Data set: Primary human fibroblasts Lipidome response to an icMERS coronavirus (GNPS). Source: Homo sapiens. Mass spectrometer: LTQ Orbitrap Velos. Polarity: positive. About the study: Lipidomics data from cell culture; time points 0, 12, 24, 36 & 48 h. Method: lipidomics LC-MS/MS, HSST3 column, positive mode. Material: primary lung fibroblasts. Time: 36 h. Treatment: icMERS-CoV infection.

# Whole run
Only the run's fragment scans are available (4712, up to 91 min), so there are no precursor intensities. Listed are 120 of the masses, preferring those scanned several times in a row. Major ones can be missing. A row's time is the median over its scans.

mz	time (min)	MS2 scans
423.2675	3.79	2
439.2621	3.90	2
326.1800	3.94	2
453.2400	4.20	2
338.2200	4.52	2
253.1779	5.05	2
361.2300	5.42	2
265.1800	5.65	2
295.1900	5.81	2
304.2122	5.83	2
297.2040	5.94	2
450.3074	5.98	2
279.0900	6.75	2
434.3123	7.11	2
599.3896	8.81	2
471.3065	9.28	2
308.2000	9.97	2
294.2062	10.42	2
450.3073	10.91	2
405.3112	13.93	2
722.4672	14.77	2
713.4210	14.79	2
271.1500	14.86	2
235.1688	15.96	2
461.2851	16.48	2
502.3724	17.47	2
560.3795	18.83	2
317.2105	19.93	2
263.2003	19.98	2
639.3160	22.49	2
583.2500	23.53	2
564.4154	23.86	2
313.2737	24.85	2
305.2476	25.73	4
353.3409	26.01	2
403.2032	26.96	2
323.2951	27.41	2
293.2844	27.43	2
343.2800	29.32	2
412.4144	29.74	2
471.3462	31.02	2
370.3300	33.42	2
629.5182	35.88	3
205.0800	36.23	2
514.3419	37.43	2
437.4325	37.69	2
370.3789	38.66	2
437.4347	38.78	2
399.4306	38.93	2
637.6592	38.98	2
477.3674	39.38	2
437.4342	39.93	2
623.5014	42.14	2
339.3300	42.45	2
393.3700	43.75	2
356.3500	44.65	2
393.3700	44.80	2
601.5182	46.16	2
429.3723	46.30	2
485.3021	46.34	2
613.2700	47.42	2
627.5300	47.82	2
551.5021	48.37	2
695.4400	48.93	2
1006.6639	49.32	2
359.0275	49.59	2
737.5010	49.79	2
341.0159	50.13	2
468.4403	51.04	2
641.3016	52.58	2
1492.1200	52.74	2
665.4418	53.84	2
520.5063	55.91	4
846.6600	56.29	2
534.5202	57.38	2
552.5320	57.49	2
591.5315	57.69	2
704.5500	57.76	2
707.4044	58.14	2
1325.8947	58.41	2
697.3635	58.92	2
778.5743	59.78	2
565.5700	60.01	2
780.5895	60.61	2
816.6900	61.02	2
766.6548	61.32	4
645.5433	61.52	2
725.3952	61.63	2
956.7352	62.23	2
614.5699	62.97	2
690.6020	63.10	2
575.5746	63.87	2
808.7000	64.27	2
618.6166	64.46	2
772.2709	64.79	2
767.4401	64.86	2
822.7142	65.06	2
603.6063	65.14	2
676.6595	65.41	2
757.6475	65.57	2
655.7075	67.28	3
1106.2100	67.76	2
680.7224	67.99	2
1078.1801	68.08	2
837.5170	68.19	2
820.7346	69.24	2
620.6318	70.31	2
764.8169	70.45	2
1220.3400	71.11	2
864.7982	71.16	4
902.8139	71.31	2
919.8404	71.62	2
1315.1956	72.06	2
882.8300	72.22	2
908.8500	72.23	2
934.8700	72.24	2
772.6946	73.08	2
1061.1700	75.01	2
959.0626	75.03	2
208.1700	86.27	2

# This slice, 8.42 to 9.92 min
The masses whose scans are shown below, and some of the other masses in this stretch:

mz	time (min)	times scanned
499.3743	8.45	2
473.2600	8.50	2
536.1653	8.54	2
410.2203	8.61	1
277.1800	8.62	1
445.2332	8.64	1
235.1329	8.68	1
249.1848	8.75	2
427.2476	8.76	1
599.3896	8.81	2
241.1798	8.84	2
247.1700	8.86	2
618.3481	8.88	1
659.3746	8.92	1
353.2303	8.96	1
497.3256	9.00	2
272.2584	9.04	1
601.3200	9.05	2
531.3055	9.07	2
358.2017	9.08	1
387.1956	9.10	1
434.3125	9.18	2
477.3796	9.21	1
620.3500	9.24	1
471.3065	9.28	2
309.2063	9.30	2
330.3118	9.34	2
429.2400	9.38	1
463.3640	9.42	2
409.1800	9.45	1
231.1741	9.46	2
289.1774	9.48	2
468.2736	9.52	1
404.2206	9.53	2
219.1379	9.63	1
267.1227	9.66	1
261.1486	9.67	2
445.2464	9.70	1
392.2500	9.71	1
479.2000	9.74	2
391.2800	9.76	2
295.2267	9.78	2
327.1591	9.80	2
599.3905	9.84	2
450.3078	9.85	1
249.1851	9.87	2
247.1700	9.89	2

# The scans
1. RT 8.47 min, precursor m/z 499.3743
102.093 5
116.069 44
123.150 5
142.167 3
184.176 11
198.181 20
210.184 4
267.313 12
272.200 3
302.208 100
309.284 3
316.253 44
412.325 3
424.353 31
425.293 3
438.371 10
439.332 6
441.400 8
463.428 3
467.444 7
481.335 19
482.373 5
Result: Ion C27H51N2O6+, likely [M+H]+ of C27H50N2O6; structure open. A better scan would help confirm this.

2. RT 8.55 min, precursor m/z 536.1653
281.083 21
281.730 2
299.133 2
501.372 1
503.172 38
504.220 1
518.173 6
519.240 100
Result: Reads as siloxane background ion. A better scan would help confirm this.

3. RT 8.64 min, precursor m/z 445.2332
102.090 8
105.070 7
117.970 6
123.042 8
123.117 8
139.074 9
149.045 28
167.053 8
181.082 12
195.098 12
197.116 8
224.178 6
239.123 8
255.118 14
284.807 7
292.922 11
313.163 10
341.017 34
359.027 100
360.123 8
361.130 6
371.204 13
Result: Reads as siloxane background ion. A better scan would help confirm this.

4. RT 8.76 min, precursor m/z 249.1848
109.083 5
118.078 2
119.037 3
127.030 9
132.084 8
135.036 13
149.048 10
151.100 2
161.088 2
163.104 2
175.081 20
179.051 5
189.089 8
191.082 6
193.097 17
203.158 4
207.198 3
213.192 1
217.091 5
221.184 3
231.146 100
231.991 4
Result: Ion formula probably C16H25O2+. A better scan would help confirm this. Much of the strong signal is not assigned to this ion.

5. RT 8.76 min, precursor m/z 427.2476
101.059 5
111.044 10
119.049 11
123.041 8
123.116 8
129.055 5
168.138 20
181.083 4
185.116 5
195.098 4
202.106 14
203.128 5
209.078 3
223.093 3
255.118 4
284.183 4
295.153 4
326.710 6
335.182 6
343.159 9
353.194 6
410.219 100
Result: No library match. Formula: undetermined. Neutral losses: NH3 to 410.219. By mass alone: 123.116 C9H15+.

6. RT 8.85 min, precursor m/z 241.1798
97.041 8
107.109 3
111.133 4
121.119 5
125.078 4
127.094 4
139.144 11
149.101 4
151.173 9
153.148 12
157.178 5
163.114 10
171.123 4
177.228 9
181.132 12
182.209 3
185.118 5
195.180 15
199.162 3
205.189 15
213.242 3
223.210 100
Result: Composition C14H25O3+; not identified further. A better scan would help confirm this. Much of the strong signal is not assigned to this ion.

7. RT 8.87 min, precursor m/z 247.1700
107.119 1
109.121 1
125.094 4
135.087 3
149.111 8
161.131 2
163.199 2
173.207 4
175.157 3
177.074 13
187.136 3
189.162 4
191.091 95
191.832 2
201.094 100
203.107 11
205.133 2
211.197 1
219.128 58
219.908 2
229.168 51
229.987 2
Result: Composition C16H23O2+; not identified further. A better scan would help confirm this. Much of the strong signal is not assigned to this ion.

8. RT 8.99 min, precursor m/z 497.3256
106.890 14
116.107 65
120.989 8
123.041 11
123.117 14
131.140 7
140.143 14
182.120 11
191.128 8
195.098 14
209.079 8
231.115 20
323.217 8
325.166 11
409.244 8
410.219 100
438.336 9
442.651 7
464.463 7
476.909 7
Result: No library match. Formula: undetermined. By mass alone: 140.143 C9H18N+, 123.117 C9H15+.

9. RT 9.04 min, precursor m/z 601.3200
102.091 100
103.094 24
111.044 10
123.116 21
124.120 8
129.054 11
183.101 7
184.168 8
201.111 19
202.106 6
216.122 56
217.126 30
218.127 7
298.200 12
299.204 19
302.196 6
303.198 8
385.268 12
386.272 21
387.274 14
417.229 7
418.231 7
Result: Ion formula probably C30H49O12+. A better scan would help confirm this.

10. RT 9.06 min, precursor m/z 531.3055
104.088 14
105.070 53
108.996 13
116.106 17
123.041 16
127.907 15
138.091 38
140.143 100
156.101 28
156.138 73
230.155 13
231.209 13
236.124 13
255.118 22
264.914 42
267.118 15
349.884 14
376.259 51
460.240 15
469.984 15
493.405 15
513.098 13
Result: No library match. Formula: undetermined. By mass alone: 140.143 C9H18N+, 105.070 C8H9+.

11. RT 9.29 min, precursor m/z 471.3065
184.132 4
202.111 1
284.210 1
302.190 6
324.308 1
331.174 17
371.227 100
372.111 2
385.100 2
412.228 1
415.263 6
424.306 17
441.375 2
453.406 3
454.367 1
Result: Ion formula probably C24H43N2O7+. A better scan would help confirm this.

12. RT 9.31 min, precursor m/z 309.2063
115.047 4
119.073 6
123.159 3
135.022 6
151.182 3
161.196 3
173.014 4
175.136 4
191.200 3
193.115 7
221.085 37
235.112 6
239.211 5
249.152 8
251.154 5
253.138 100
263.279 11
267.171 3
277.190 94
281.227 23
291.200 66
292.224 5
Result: Composition C18H29O4+; not identified further. A better scan would help confirm this. Much of the strong signal is not assigned to this ion.

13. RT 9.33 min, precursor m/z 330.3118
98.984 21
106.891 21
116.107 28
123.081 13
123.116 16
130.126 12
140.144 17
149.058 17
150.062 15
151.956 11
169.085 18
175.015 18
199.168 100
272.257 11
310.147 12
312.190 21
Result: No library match. Formula: undetermined. By mass alone: 140.144 C9H18N+, 123.116 C9H15+.

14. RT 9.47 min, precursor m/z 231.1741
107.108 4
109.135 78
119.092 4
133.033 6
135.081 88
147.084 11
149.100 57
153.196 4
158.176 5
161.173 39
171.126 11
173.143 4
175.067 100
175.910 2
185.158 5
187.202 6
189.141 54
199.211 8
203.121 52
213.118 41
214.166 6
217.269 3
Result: Composition C16H23O+; not identified further. A better scan would help confirm this. Much of the strong signal is not assigned to this ion.

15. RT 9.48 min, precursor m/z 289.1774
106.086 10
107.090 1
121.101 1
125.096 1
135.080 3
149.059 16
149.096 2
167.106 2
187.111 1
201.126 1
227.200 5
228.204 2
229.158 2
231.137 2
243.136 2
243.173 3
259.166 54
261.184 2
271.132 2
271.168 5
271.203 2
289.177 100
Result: Ion formula probably C18H25O3+. The call may need more than this one scan.

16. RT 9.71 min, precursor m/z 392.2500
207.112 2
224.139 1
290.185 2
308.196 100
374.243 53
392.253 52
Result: Ion formula probably C21H34N3O4+. A better scan would help confirm this.

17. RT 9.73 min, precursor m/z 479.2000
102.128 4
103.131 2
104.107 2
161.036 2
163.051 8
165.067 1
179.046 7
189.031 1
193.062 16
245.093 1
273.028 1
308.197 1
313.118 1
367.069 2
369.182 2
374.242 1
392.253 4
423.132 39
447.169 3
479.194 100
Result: Fragment formulas: 423.132 C17H29O8P2+, 193.062 C7H14O4P+, 163.051 C6H12O3P+. Ion formula probably C21H37O8P2+.

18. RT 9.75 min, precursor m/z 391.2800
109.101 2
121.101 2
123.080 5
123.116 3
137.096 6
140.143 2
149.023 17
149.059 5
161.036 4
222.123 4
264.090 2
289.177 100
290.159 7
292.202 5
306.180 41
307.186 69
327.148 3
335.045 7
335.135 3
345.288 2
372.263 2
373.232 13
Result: Ion formula probably C24H39O4+. A better scan would help confirm this.
Possible structures for C24H38O4 [M+H]+ (probability): 0.18 Bis(2-ethylhexyl) terephthalate, CCCCC(CC)COC(=O)c1ccc(C(=O)OCC(CC)CCCC)cc1; 0.03 bis(2-ethylhexyl) benzene-1,3-dicarboxylate, CCCCC(CC)COC(=O)c1cccc(C(=O)OCC(CC)CCCC)c1; 0.79 none of these

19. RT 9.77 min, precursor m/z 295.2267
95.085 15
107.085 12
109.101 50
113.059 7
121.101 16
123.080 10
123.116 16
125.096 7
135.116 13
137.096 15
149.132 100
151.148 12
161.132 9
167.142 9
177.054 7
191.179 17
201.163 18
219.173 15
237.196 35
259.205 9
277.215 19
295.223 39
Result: Peaks explained: 277.215 C18H29O2+, 201.163 C15H21+, 149.132 C11H17+, 109.101 C8H13+. Composition C18H31O3+; not identified further.

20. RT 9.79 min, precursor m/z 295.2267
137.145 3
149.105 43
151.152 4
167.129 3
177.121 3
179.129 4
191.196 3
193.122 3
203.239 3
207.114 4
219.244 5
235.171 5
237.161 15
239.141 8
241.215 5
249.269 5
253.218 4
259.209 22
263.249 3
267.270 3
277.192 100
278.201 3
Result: Composition C18H31O3+; not identified further. A better scan would help confirm this. Much of the strong signal is not assigned to this ion.

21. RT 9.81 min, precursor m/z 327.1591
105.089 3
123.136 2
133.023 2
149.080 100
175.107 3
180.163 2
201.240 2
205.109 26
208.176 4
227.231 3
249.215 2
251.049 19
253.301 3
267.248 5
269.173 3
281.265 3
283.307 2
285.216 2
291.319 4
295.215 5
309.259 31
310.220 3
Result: Ion C20H23O4+, likely [M+H]+ of C20H22O4; structure open. A better scan would help confirm this.
Possible structures for C20H22O4 [M+H]+ (probability): 0.19 CCOc1ccc(C(=O)CCC(=O)c2ccc(OCC)cc2)cc1 (in silico); 0.81 none of these

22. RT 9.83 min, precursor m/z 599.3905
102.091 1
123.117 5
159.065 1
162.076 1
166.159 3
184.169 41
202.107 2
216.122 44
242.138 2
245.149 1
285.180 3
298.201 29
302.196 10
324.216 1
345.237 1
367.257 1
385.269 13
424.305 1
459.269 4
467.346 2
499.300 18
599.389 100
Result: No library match. Formula: undetermined. By mass alone: 166.159 C11H20N+, 123.117 C9H15+.

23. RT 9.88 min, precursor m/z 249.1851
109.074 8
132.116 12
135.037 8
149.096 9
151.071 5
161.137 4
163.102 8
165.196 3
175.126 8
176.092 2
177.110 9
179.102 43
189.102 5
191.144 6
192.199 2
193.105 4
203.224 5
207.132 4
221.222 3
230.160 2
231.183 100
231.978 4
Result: Ion formula probably C16H25O2+. A better scan would help confirm this. Much of the strong signal is not assigned to this ion.

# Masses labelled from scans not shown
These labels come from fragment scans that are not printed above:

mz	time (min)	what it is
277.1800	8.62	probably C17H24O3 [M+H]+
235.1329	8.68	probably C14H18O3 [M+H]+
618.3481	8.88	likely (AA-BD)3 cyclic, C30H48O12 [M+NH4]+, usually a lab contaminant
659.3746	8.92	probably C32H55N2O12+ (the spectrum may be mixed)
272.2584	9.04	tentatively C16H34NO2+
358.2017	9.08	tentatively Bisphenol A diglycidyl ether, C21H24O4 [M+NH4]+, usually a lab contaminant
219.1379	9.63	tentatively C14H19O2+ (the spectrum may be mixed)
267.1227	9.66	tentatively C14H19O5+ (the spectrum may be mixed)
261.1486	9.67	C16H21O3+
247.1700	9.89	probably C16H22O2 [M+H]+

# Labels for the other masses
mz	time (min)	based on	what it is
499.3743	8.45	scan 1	probably C27H50N2O6 [M+H]+
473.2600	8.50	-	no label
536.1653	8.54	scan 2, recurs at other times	probably a siloxane background ion (perhaps background, or a peak's tail)
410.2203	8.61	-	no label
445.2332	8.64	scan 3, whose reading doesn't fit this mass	no label
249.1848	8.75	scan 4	tentatively C16H25O2+ (the spectrum may be mixed)
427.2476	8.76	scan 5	no label
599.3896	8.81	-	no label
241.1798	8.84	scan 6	probably C14H25O3+ (the spectrum may be mixed)
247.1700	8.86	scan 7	probably C16H23O2+ (the spectrum may be mixed)
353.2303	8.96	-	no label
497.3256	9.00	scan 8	no label
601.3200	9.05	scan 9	tentatively C30H49O12+
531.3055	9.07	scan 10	no label
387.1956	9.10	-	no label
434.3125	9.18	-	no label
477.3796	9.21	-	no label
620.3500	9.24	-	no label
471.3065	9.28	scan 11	tentatively C24H43N2O7+
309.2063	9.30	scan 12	probably C18H29O4+ (the spectrum may be mixed)
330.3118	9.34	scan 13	no label
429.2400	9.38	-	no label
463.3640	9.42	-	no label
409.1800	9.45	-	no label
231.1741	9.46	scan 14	probably C16H23O+ (the spectrum may be mixed)
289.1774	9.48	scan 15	tentatively C18H25O3+
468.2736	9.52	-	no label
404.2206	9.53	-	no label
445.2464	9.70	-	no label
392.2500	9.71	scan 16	tentatively C21H34N3O4+
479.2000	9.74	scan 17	tentatively C21H37O8P2+
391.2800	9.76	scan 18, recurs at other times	tentatively C24H39O4+ (perhaps background, or a peak's tail)
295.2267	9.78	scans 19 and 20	C18H31O3+
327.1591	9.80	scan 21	probably C20H22O4 [M+H]+
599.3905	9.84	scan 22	no label
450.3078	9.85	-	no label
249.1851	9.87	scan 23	tentatively C16H25O2+ (the spectrum may be mixed)